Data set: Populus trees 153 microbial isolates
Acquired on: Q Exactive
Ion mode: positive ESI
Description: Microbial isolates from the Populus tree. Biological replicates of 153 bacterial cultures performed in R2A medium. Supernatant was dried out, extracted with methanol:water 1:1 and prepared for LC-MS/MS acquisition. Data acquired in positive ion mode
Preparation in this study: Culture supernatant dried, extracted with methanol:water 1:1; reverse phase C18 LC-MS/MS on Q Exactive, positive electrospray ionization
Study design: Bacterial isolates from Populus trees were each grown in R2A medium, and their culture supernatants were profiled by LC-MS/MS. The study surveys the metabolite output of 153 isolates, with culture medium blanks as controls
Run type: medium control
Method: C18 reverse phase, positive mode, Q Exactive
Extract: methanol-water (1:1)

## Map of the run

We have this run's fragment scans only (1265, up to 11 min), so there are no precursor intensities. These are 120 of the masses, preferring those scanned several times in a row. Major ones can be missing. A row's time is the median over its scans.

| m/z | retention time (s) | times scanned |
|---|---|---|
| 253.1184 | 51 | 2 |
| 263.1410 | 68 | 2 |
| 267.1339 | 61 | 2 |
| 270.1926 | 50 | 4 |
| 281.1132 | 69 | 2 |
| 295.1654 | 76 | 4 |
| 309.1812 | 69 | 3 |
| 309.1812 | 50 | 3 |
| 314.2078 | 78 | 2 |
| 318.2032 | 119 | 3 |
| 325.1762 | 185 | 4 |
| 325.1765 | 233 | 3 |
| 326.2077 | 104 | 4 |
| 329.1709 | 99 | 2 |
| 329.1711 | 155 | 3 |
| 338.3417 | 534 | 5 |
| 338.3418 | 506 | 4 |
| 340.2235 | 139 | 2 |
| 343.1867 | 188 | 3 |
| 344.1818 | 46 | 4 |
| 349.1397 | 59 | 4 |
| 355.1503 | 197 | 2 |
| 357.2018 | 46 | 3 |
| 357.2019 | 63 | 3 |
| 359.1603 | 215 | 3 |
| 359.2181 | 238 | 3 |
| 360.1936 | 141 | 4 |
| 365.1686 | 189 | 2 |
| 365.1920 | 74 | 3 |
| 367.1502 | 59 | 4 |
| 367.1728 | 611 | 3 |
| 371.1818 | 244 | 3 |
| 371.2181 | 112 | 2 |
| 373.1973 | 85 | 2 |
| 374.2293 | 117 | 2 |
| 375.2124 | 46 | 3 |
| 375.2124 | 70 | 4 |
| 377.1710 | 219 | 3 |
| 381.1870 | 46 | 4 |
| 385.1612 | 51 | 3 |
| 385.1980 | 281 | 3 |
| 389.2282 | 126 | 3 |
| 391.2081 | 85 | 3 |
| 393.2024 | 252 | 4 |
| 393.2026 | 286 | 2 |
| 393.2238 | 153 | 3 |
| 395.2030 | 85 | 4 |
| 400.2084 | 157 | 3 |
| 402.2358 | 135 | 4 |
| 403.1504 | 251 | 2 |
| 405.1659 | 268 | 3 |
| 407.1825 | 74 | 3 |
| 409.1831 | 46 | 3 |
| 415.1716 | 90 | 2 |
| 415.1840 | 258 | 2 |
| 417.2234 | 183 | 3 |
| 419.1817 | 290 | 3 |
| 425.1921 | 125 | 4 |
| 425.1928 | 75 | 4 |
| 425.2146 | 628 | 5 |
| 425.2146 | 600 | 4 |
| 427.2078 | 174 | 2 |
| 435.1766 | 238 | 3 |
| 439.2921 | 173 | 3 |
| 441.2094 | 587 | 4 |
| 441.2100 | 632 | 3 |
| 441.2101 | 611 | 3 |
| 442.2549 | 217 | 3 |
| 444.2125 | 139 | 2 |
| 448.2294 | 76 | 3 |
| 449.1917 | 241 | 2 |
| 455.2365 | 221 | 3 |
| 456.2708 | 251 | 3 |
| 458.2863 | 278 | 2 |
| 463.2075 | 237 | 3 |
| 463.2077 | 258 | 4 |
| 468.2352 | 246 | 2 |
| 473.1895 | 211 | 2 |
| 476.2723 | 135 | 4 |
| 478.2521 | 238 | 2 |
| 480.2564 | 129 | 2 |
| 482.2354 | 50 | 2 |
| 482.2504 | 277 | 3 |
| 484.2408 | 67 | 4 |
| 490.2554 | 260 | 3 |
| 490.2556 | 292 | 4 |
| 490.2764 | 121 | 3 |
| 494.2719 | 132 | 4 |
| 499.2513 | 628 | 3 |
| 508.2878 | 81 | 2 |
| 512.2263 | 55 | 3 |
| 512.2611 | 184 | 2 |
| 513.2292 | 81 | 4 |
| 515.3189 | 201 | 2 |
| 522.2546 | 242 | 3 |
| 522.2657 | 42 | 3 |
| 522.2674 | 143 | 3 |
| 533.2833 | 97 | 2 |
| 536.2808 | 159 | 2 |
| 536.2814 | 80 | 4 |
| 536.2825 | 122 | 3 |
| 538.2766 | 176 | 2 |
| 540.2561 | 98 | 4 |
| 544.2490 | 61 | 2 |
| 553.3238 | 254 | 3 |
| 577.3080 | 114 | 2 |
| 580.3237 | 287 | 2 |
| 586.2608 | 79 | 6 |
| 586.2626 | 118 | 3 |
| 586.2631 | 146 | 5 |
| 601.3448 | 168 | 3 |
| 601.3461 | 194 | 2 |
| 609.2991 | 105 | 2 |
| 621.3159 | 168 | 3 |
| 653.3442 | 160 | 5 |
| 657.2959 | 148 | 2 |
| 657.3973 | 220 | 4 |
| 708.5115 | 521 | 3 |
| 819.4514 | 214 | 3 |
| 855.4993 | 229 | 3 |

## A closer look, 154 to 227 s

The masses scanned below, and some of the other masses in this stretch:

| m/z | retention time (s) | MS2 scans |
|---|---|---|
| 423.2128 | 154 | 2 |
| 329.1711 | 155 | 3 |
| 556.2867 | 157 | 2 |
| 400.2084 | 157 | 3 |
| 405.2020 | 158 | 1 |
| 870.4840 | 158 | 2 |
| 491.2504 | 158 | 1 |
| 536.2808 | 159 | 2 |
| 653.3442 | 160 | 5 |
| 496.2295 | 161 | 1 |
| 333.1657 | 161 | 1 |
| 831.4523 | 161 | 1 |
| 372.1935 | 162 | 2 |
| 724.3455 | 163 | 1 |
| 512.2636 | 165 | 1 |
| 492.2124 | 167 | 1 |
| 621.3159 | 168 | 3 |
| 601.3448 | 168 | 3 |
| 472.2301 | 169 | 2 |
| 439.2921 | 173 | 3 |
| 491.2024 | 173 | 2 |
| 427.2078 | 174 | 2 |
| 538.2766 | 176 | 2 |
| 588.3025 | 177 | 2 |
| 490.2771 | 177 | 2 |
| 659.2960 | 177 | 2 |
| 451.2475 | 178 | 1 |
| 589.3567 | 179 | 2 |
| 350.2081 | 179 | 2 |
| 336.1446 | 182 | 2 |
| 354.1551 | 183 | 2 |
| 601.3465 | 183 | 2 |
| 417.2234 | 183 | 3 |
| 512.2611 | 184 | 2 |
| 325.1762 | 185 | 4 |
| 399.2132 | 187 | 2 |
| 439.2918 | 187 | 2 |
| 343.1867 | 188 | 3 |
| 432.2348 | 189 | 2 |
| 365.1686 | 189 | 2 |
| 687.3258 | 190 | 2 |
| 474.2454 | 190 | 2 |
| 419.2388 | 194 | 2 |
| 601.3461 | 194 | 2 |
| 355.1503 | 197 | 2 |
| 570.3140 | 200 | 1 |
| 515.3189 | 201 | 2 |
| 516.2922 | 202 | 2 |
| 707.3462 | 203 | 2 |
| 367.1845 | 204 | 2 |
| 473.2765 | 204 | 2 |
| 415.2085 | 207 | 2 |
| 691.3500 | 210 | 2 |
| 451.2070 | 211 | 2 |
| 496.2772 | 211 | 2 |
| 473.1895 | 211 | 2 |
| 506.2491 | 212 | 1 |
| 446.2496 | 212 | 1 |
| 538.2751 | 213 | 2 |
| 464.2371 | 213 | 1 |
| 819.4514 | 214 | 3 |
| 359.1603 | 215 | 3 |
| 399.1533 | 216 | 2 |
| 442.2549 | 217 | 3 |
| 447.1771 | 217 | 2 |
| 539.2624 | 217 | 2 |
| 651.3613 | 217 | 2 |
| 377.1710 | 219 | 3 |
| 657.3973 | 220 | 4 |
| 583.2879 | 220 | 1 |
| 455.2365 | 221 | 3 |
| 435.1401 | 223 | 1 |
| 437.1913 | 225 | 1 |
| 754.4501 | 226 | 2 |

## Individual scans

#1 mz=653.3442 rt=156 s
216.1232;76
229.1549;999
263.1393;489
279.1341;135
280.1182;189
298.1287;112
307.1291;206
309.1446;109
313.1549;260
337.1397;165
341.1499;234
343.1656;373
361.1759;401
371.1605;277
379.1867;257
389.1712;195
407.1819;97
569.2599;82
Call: Ranked ion formulas (unconfirmed): C36H49N2O9+, score 0.19.

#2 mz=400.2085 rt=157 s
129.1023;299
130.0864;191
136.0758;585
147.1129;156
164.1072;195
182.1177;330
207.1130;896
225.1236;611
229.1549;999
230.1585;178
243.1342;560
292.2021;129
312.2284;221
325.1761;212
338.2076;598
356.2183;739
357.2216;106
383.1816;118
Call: C18H30N3O7+; most likely C18H29N3O7 as [M+H]+. No structure assigned. A better scan would help confirm this. (p = 0.78).
Fragment ions:
- 130.0864 C6H12NO2+
- 136.0758 C8H10NO+
- 147.1129 C6H15N2O2+
- 164.1072 C10H14NO+
- 182.1177 C10H16NO2+
- 207.1130 C11H15N2O2+ (C7H15NO5 lost)
- 225.1236 C11H17N2O3+ (C7H13NO4 lost)
- 229.1549 C11H21N2O3+ (C7H9NO4 lost)
- 243.1342 C11H19N2O4+ (C7H11NO3 lost)
- 292.2021 C16H26N3O2+ (C2H4O5 lost)
- 312.2284 C16H30N3O3+ (C2O4 lost)
- 325.1761 C16H25N2O5+ (C2H5NO2 lost)
- 338.2076 C17H28N3O4+ (CH2O3 lost)
- 356.2183 C17H30N3O5+ (CO2 lost)
- 383.1816 C18H27N2O7+ (NH3 lost)

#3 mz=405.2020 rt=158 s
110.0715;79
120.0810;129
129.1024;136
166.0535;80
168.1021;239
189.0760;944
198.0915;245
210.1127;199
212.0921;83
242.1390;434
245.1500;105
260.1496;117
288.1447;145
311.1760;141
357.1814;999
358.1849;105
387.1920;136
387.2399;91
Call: Best ion formula, uncertain: C21H29N2O6+. (p = 0.82).
Fragment ions:
- 168.1021 C9H14NO2+
- 189.0760 C8H13O5+
- 198.0915 C13H12NO+
- 210.1127 C11H16NO3+ (C10H13NO3 lost)
- 212.0921 C10H14NO4+ (C11H15NO2 lost)
- 242.1390 C12H20NO4+ (C9H9NO2 lost)
- 245.1500 C11H21N2O4+ (C10H8O2 lost)
- 260.1496 C12H22NO5+ (C9H7NO lost)
- 288.1447 C13H22NO6+ (C8H7N lost)
- 311.1760 C19H23N2O2+ (C2H6O4 lost)
- 357.1814 C20H25N2O4+ (CH4O2 lost)
- 387.1920 C21H27N2O5+ (H2O lost)

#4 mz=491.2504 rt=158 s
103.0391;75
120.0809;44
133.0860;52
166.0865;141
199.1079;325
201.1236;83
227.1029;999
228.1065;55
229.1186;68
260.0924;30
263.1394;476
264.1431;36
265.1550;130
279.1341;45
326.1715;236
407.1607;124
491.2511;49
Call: C24H35N4O7+; most likely C24H34N4O7 as [M+H]+. No structure assigned. (p = 0.97).
Fragment ions:
- 103.0391 C4H7O3+
- 166.0865 C9H12NO2+
- 199.1079 C9H15N2O3+
- 201.1236 C9H17N2O3+
- 227.1029 C10H15N2O4+
- 229.1186 C10H17N2O4+
- 263.1394 C14H19N2O3+
- 265.1550 C14H21N2O3+
- 279.1341 C14H19N2O4+
- 326.1715 C15H24N3O5+ (C9H11NO2 lost)
- 491.2511 C24H35N4O7+ precursor
Candidates for C24H34N4O7 [M+H]+, with the chance of each:
- CC(C)C(NC(=O)C(CCC(=O)O)NC(=O)C1CCCN1)C(=O)NC(Cc1ccccc1)C(=O)O (in silico) (0.13)
- something else (0.87)

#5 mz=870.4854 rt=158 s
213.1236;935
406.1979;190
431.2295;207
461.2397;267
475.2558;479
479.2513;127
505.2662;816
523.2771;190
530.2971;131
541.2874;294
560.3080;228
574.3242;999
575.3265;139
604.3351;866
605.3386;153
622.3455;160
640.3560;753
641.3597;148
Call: No annotation.

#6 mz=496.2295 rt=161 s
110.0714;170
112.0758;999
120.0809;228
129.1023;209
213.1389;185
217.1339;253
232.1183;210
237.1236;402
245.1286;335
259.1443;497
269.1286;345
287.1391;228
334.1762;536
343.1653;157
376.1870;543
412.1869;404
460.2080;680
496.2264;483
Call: C23H34N3O9+; most likely C23H33N3O9 as [M+H]+. No structure assigned. (p = 0.94).
Fragment ions:
- 110.0714 C5H8N3+
- 112.0758 C6H10NO+
- 213.1389 C14H17N2+
- 217.1339 C13H17N2O+
- 232.1183 C10H18NO5+
- 237.1236 C12H17N2O3+
- 245.1286 C14H17N2O2+
- 259.1443 C15H19N2O2+
- 269.1286 C16H17N2O2+
- 287.1391 C16H19N2O3+
- 334.1762 C17H24N3O4+ (C6H10O5 lost)
- 343.1653 C19H23N2O4+ (C4H11NO5 lost)
- 376.1870 C19H26N3O5+ (C4H8O4 lost)
- 412.1869 C22H26N3O5+
- 460.2080 C23H30N3O7+ (2 H2O lost)
- 496.2264 C23H34N3O9+ precursor

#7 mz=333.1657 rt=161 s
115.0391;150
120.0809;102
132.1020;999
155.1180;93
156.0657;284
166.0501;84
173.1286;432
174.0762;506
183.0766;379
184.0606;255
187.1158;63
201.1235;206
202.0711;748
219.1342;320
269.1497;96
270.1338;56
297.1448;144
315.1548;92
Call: C14H25N2O7+; most likely C14H24N2O7 as [M+H]+. No structure assigned. (p = 0.99).
Fragment ions:
- 115.0391 C5H7O3+
- 132.1020 C6H14NO2+
- 155.1180 C8H15N2O+ (C6H10O6 lost)
- 156.0657 C7H10NO3+ (C7H15NO4 lost)
- 166.0501 C8H8NO3+
- 173.1286 C8H17N2O2+ (C6H8O5 lost)
- 174.0762 C7H12NO4+ (C7H13NO3 lost)
- 183.0766 C8H11N2O3+ (C6H14O4 lost)
- 184.0606 C8H10NO4+ (C6H15NO3 lost)
- 201.1235 C9H17N2O3+ (C5H8O4 lost)
- 202.0711 C8H12NO5+ (C6H13NO2 lost)
- 219.1342 C9H19N2O4+ (C5H6O3 lost)
- 269.1497 C13H21N2O4+ (CH2O2 + H2O lost)
- 270.1338 C13H20NO5+ (CH5NO2 lost)
- 297.1448 C14H21N2O5+ (2 H2O lost)
- 315.1548 C14H23N2O6+ (H2O lost)

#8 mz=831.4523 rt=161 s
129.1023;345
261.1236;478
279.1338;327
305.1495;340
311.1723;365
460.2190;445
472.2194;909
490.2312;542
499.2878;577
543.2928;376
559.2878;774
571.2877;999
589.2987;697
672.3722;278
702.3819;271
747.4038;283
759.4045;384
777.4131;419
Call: No annotation.

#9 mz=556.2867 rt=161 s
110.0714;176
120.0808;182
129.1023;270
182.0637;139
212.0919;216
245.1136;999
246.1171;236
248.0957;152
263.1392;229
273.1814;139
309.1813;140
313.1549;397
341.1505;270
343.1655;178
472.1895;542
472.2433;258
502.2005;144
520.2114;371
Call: Best ion formula, uncertain: C26H42N3O10+. This spectrum alone may not be enough to confirm it. (p = 0.54).
Fragment ions:
- 110.0714 C5H8N3+
- 212.0919 C10H14NO4+
- 245.1136 C10H17N2O5+
- 263.1392 C14H19N2O3+
- 273.1814 C13H25N2O4+
- 309.1813 C16H25N2O4+
- 472.2433 C25H34N3O6+

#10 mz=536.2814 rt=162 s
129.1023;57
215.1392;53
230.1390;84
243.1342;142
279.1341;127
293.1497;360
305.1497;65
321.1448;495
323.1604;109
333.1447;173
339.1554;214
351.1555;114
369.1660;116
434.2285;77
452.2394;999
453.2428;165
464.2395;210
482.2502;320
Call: Best ion formula, uncertain: C23H42N3O11+. A better scan would help confirm this. (p = 0.68).
Fragment ions:
- 215.1392 C10H19N2O3+
- 230.1390 C11H20NO4+
- 243.1342 C11H19N2O4+
- 279.1341 C14H19N2O4+
- 293.1497 C15H21N2O4+
- 434.2285 C22H32N3O6+
- 452.2394 C22H34N3O7+
- 464.2395 C23H34N3O7+
- 482.2502 C23H36N3O8+ (3 H2O lost)

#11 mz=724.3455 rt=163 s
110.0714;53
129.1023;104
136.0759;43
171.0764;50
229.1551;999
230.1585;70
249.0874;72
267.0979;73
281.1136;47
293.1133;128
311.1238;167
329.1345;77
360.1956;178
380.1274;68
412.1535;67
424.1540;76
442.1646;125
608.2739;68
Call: Fragments with one fitting formula: 171.0764 C7H11N2O3+, 110.0714 C5H8N3+.

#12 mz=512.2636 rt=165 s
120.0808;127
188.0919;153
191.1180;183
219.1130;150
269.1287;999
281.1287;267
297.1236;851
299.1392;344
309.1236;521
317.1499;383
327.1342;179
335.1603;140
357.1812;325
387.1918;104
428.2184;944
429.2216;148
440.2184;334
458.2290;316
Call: Unassigned.

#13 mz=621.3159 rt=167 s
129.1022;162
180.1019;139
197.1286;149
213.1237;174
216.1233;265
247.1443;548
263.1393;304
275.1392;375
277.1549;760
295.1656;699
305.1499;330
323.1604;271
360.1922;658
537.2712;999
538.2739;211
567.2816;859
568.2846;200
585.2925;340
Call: Not annotated.

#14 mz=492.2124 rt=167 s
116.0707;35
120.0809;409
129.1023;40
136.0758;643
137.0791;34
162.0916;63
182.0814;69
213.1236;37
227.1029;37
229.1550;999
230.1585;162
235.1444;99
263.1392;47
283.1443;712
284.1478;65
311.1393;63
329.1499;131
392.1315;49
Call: Tentatively Tyr-Phe-Tyr, NC(Cc1ccc(O)cc1)C(=O)NC(Cc1ccccc1)C(=O)NC(Cc1ccc(O)cc1)C(=O)O or a related isomer (C27H29N3O6, [M+H]+). (p = 0.52). Likely class: Polypeptides.
Fragment ions:
- 136.0758 C8H10NO+
- 162.0916 C10H12NO+
- 182.0814 C9H12NO3+
- 229.1550 C11H21N2O3+
- 235.1444 C13H19N2O2+
- 263.1392 C14H19N2O3+
- 283.1443 C17H19N2O2+
- 311.1393 C18H19N2O3+ (C9H11NO3 lost)
- 329.1499 C18H21N2O4+ (C9H9NO2 lost)
Candidates for C27H29N3O6 [M+H]+, with the chance of each:
- Tyr-Phe-Tyr, NC(Cc1ccc(O)cc1)C(=O)NC(Cc1ccccc1)C(=O)NC(Cc1ccc(O)cc1)C(=O)O (0.27)
- Phe-Tyr-Tyr, NC(Cc1ccccc1)C(=O)NC(Cc1ccc(O)cc1)C(=O)NC(Cc1ccc(O)cc1)C(=O)O (0.09)
- something else (0.64)

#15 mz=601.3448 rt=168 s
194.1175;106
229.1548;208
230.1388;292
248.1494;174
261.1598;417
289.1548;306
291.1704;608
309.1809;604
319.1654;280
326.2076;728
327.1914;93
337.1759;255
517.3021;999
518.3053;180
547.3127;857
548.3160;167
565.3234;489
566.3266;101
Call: C28H49N4O10+; most likely C28H48N4O10 as [M+H]+. No structure assigned. (p = 0.72).
Fragment ions:
- 194.1175 C11H16NO2+
- 229.1548 C11H21N2O3+
- 230.1388 C11H20NO4+
- 248.1494 C11H22NO5+
- 261.1598 C15H21N2O2+
- 289.1548 C16H21N2O3+
- 291.1704 C16H23N2O3+
- 309.1809 C16H25N2O4+
- 319.1654 C17H23N2O4+
- 326.2076 C16H28N3O4+
- 327.1914 C16H27N2O5+
- 337.1759 C17H25N2O5+
- 547.3127 C28H43N4O7+ (3 H2O lost)
- 565.3234 C28H45N4O8+ (2 H2O lost)

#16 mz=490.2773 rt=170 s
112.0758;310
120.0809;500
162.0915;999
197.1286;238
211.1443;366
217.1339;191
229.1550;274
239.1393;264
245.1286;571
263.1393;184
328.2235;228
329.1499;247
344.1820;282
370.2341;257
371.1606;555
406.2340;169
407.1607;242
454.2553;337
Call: Best ion formula, uncertain: C22H40N3O9+. (p = 0.64).
Fragment ions:
- 112.0758 C6H10NO+
- 162.0915 C10H12NO+
- 197.1286 C10H17N2O2+
- 211.1443 C11H19N2O2+
- 217.1339 C13H17N2O+
- 229.1550 C11H21N2O3+
- 239.1393 C12H19N2O3+
- 245.1286 C14H17N2O2+
- 263.1393 C14H19N2O3+
- 328.2235 C16H30N3O4+ (C6H10O5 lost)
- 344.1820 C15H26N3O6+ (C7H14O3 lost)
- 370.2341 C18H32N3O5+ (C4H8O4 lost)
- 406.2340 C21H32N3O5+
- 454.2553 C22H36N3O7+ (2 H2O lost)

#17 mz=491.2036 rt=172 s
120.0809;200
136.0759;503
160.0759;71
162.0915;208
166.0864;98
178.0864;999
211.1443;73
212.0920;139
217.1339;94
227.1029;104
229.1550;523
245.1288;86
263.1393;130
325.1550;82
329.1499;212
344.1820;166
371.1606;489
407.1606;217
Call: C24H31N2O9+; most likely C24H30N2O9 as [M+H]+. No structure assigned. (p = 0.88).
Fragment ions:
- 136.0759 C8H10NO+
- 160.0759 C10H10NO+
- 162.0915 C10H12NO+
- 166.0864 C9H12NO2+
- 178.0864 C10H12NO2+
- 211.1443 C11H19N2O2+
- 212.0920 C10H14NO4+
- 217.1339 C13H17N2O+
- 227.1029 C10H15N2O4+
- 229.1550 C11H21N2O3+
- 245.1288 C14H17N2O2+
- 263.1393 C14H19N2O3+
- 325.1550 C19H21N2O3+ (C5H10O6 lost)
- 329.1499 C18H21N2O4+ (C6H10O5 lost)
- 371.1606 C20H23N2O5+ (C4H8O4 lost)
- 407.1606 C23H23N2O5+

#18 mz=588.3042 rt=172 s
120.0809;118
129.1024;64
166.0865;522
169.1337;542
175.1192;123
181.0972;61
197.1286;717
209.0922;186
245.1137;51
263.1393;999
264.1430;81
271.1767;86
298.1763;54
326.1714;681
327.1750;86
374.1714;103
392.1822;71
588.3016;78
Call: Likely CC(C)C(NC(=O)C1CCCN1)C(=O)NC(CCC(=O)O)C(=O)N1CCCC1C(=O)NC(Cc1ccccc1)C(=O)O or a close isomer (C29H41N5O8, [M+H]+). (p = 0.79).
Fragment ions:
- 166.0865 C9H12NO2+
- 169.1337 C9H17N2O+
- 175.1192 C6H15N4O2+
- 181.0972 C9H13N2O2+
- 197.1286 C10H17N2O2+
- 209.0922 C10H13N2O3+
- 245.1137 C10H17N2O5+
- 263.1393 C14H19N2O3+
- 271.1767 C12H23N4O3+
- 298.1763 C14H24N3O4+
- 326.1714 C15H24N3O5+
- 374.1714 C19H24N3O5+
- 392.1822 C19H26N3O6+ (C10H16N2O2 lost)
- 588.3016 C29H42N5O8+ precursor

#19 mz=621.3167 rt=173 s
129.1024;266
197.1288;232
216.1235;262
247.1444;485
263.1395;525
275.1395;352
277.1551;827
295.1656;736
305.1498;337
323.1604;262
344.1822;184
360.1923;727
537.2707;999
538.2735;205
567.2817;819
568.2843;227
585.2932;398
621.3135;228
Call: Ranked ion formulas (unconfirmed): C35H45N2O8+, score 0.11.

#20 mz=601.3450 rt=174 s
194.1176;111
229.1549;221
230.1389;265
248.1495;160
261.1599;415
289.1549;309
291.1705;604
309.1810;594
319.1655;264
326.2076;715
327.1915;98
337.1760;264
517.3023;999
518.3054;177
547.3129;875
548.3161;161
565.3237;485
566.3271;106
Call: C28H49N4O10+; most likely C28H48N4O10 as [M+H]+. No structure assigned. (p = 0.72).
Fragment ions:
- 194.1176 C11H16NO2+
- 229.1549 C11H21N2O3+
- 230.1389 C11H20NO4+
- 248.1495 C11H22NO5+
- 261.1599 C15H21N2O2+
- 289.1549 C16H21N2O3+
- 291.1705 C16H23N2O3+
- 309.1810 C16H25N2O4+
- 319.1655 C17H23N2O4+
- 326.2076 C16H28N3O4+
- 327.1915 C16H27N2O5+
- 337.1760 C17H25N2O5+
- 547.3129 C28H43N4O7+ (3 H2O lost)
- 565.3237 C28H45N4O8+ (2 H2O lost)

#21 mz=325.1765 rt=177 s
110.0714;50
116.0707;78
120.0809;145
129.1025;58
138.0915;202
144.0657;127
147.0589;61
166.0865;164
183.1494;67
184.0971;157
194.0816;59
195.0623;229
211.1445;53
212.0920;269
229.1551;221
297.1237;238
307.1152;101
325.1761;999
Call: Best ion formula, uncertain: C16H25N2O5+. This ion alone may not settle the call. (p = 0.75).
Fragment ions:
- 116.0707 C5H10NO2+
- 138.0915 C8H12NO+ (C8H13NO4 lost)
- 144.0657 C6H10NO3+ (C10H15NO2 lost)
- 166.0865 C9H12NO2+ (C7H13NO3 lost)
- 183.1494 C10H19N2O+ (C6H6O4 lost)
- 184.0971 C9H14NO3+ (C7H11NO2 lost)
- 194.0816 C10H12NO3+ (C6H13NO2 lost)
- 211.1445 C11H19N2O2+ (C5H6O3 lost)
- 212.0920 C10H14NO4+ (C6H11NO lost)
- 229.1551 C11H21N2O3+ (C5H4O2 lost)
- 325.1761 C16H25N2O5+ precursor

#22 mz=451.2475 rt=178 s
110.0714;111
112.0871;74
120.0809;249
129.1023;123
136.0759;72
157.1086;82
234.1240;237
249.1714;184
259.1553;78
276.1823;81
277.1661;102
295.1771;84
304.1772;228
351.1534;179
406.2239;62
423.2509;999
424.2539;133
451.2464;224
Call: Fragments with one fitting formula: 157.1086 C6H13N4O+, 136.0759 C8H10NO+, 112.0871 C5H10N3+, 110.0714 C5H8N3+.

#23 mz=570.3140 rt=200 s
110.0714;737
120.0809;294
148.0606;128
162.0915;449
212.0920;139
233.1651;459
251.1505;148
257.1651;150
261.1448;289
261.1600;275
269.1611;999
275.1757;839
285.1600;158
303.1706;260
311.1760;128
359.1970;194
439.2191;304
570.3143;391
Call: C26H44N5O9+; most likely C26H43N5O9 as [M+H]+. No structure assigned. (p = 0.94).
Fragment ions:
- 110.0714 C5H8N3+
- 148.0606 C5H10NO4+
- 162.0915 C10H12NO+
- 212.0920 C10H14NO4+
- 233.1651 C14H21N2O+
- 251.1505 C12H19N4O2+
- 257.1651 C16H21N2O+
- 261.1448 C11H21N2O5+
- 261.1600 C15H21N2O2+
- 269.1611 C12H21N4O3+
- 275.1757 C16H23N2O2+
- 285.1600 C17H21N2O2+
- 303.1706 C17H23N2O3+
- 311.1760 C19H23N2O2+
- 359.1970 C20H27N2O4+
- 439.2191 C20H31N4O7+ (C6H13NO2 lost)
- 570.3143 C26H44N5O9+ precursor

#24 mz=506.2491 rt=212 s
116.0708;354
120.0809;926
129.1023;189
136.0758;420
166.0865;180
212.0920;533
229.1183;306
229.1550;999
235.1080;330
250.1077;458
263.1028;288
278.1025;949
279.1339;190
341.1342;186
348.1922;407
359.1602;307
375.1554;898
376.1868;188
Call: Fragments with one fitting formula: 136.0758 C8H10NO+, 116.0708 C5H10NO2+. Commonly read as 136.0758 (tyrosine immonium), though other structures fit. Ranked ion formulas (unconfirmed): C25H36N3O8+, score 0.13.

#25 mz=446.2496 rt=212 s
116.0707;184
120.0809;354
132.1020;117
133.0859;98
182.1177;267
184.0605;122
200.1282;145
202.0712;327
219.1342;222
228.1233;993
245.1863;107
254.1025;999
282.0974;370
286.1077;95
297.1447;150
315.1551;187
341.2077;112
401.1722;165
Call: C20H36N3O8+; most likely C20H35N3O8 as [M+H]+. No structure assigned. (p = 0.90).
Fragment ions:
- 116.0707 C5H10NO2+
- 132.1020 C6H14NO2+
- 133.0859 C6H13O3+
- 182.1177 C10H16NO2+
- 184.0605 C8H10NO4+
- 200.1282 C10H18NO3+
- 202.0712 C8H12NO5+
- 219.1342 C9H19N2O4+
- 228.1233 C11H18NO4+
- 245.1863 C12H25N2O3+
- 254.1025 C12H16NO5+ (C8H20N2O3 lost)
- 297.1447 C14H21N2O5+ (C6H15NO3 lost)
- 315.1551 C14H23N2O6+ (C6H13NO2 lost)
- 341.2077 C17H29N2O5+ (C3H7NO3 lost)

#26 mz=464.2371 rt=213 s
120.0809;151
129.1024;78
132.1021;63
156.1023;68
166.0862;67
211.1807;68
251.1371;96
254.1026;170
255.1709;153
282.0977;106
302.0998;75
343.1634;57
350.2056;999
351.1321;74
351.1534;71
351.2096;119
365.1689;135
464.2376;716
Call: C21H35N3NaO7+; most likely C21H35N3O7 as [M+Na]+. No structure assigned. (p = 0.92).
Fragment ions:
- 132.1021 C6H14NO2+
- 156.1023 C8H14NO2+
- 166.0862 C9H12NO2+
- 211.1807 C12H23N2O+
- 251.1371 C11H20N2NaO3+
- 254.1026 C12H16NO5+
- 255.1709 C13H23N2O3+
- 282.0977 C13H16NO6+ (C8H19N2NaO lost)
- 343.1634 C17H24N2NaO4+ (C4H11NO3 lost)
- 350.2056 C16H29N3NaO4+ (C5H6O3 lost)
- 351.1534 C15H24N2NaO6+ (C6H11NO lost)
- 365.1689 C16H26N2NaO6+ (C5H9NO lost)
- 464.2376 C21H35N3NaO7+ precursor

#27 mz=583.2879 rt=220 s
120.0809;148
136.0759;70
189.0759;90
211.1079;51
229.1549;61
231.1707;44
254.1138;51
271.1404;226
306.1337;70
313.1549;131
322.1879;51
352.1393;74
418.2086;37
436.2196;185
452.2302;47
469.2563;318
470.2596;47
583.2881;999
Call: C29H39N6O7+; most likely C29H38N6O7 as [M+H]+. No structure assigned. (p = 0.97).
Fragment ions:
- 136.0759 C8H10NO+
- 189.0759 C8H13O5+
- 211.1079 C10H15N2O3+
- 229.1549 C11H21N2O3+
- 231.1707 C11H23N2O3+
- 254.1138 C11H16N3O4+
- 271.1404 C11H19N4O4+
- 306.1337 C16H20NO5+
- 313.1549 C18H21N2O3+
- 322.1879 C15H24N5O3+
- 418.2086 C20H28N5O5+ (C9H11NO2 lost)
- 436.2196 C20H30N5O6+ (C9H9NO lost)
- 452.2302 C24H30N5O4+ (C5H9NO3 lost)
- 469.2563 C24H33N6O4+ (C5H6O3 lost)
- 583.2881 C29H39N6O7+ precursor

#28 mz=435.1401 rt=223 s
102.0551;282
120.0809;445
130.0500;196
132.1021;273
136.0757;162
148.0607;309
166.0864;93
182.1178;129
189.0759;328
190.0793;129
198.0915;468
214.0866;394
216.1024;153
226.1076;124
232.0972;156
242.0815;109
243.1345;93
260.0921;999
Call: Best ion formula, uncertain: C20H23N2O9+. (p = 0.53).
Fragment ions:
- 102.0551 C4H8NO2+
- 130.0500 C5H8NO3+
- 132.1021 C6H14NO2+
- 136.0757 C8H10NO+
- 148.0607 C5H10NO4+
- 166.0864 C9H12NO2+
- 182.1178 C10H16NO2+
- 189.0759 C8H13O5+
- 198.0915 C13H12NO+
- 214.0866 C13H12NO2+
- 216.1024 C13H14NO2+
- 226.1076 C11H16NO4+
- 232.0972 C13H14NO3+
- 242.0815 C14H12NO3+ (C6H11NO6 lost)
- 260.0921 C14H14NO4+ (C6H9NO5 lost)

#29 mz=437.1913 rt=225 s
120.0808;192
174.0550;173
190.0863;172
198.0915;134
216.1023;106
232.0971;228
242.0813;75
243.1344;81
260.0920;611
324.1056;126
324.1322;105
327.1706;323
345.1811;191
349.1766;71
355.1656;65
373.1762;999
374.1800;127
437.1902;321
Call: Mass differences fit CH2O2 + H2O to 373.1762. Ranked ion formulas (unconfirmed): C21H29N2O8+, score 0.20.

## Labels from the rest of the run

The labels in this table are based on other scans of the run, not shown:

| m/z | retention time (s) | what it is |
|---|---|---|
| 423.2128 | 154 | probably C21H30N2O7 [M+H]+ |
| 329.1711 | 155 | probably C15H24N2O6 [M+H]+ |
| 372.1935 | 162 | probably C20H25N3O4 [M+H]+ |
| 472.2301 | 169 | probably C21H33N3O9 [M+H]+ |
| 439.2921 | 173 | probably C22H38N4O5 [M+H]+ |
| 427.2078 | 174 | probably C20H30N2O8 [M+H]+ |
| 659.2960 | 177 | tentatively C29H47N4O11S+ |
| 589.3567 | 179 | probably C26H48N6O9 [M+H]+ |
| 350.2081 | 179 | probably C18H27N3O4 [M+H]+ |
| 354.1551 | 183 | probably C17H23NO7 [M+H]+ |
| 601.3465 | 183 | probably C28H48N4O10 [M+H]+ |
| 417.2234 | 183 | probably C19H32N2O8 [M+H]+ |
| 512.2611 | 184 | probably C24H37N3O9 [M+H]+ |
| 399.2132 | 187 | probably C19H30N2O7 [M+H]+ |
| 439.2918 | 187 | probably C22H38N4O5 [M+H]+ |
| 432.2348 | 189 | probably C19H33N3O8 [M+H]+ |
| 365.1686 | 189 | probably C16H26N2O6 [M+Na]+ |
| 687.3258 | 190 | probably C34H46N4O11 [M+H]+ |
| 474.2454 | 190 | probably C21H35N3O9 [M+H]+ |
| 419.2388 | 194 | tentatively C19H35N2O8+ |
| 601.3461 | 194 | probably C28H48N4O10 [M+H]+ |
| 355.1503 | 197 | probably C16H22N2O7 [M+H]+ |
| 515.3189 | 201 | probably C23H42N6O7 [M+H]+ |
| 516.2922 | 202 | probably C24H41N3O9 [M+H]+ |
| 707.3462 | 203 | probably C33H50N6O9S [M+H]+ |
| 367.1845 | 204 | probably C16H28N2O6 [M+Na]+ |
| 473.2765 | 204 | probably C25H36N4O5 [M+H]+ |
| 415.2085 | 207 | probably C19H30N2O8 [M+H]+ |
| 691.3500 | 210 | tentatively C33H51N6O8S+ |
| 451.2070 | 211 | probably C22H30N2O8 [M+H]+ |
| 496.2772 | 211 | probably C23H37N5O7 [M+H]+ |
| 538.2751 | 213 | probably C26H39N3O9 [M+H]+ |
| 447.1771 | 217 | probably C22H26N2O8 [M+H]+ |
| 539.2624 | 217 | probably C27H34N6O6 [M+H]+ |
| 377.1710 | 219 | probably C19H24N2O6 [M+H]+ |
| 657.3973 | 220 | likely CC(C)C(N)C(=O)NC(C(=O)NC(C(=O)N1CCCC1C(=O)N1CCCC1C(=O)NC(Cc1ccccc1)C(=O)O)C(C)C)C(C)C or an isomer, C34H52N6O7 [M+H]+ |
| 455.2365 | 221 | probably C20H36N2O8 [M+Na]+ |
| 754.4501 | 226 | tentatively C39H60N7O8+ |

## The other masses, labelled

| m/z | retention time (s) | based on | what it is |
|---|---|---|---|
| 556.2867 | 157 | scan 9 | tentatively C26H42N3O10+ |
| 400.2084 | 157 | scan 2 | probably C18H29N3O7 [M+H]+ |
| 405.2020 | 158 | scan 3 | tentatively C21H29N2O6+ |
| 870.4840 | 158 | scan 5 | unassigned |
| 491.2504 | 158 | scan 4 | probably C24H34N4O7 [M+H]+ |
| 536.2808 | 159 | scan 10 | tentatively C23H42N3O11+ |
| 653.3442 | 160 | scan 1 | unassigned |
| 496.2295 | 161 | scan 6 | probably C23H33N3O9 [M+H]+ |
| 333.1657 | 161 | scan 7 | probably C14H24N2O7 [M+H]+ |
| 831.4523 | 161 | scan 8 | unassigned |
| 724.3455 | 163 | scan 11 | unassigned |
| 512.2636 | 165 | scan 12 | unassigned |
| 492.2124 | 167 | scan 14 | tentatively Tyr-Phe-Tyr or an isomer, C27H29N3O6 [M+H]+ |
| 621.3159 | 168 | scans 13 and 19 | unassigned |
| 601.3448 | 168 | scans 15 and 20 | probably C28H48N4O10 [M+H]+ |
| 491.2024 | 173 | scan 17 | probably C24H30N2O9 [M+H]+ |
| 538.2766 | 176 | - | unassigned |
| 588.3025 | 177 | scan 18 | likely CC(C)C(NC(=O)C1CCCN1)C(=O)NC(CCC(=O)O)C(=O)N1CCCC1C(=O)NC(Cc1ccccc1)C(=O)O or an isomer, C29H41N5O8 [M+H]+ |
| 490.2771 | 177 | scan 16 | tentatively C22H40N3O9+ |
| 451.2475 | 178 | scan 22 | unassigned |
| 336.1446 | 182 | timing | probably [M+H-H2O]+ of the molecule that gives 354.1551 (C17H23NO7) |
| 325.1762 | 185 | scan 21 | tentatively C16H25N2O5+ |
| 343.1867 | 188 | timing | probably [M+H]+ of the molecule that gives 365.1686 (C16H26N2O6) |
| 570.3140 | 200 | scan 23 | probably C26H43N5O9 [M+H]+ |
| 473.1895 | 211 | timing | probably [M+Na]+ of the molecule that gives 451.2070 (C22H30N2O8) |
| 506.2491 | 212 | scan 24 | unassigned |
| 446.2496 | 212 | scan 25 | probably C20H35N3O8 [M+H]+ |
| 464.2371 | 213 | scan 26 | probably C21H35N3O7 [M+Na]+ |
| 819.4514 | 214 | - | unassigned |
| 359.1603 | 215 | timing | probably [M+H-H2O]+ of the molecule that gives 377.1710 (C19H24N2O6) |
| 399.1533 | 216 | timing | probably [M+Na]+ of the molecule that gives 377.1710 (C19H24N2O6) |
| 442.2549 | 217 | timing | probably [M+H]+ of the molecule that gives 464.2371 (C21H35N3O7) |
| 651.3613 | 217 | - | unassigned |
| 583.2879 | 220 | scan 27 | probably C29H38N6O7 [M+H]+ |
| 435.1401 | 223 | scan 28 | tentatively C20H23N2O9+ |
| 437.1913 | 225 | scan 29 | unassigned |

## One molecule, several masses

- At 183 s, 2 masses probably come from one molecule, C17H23NO7: 354.1551 [M+H]+ and 336.1446 [M+H-H2O]+.
- At 189 s, 2 masses probably come from one molecule, C16H26N2O6: 365.1686 [M+Na]+ and 343.1867 [M+H]+.
- At 211 s, 2 masses probably come from one molecule, C22H30N2O8: 451.2070 [M+H]+ and 473.1895 [M+Na]+.
- At 213 s, 2 masses probably come from one molecule, C21H35N3O7: 464.2371 [M+Na]+ and 442.2549 [M+H]+.
- At 219 s, 3 masses probably come from one molecule, C19H24N2O6: 377.1710 [M+H]+, 399.1533 [M+Na]+ and 359.1603 [M+H-H2O]+.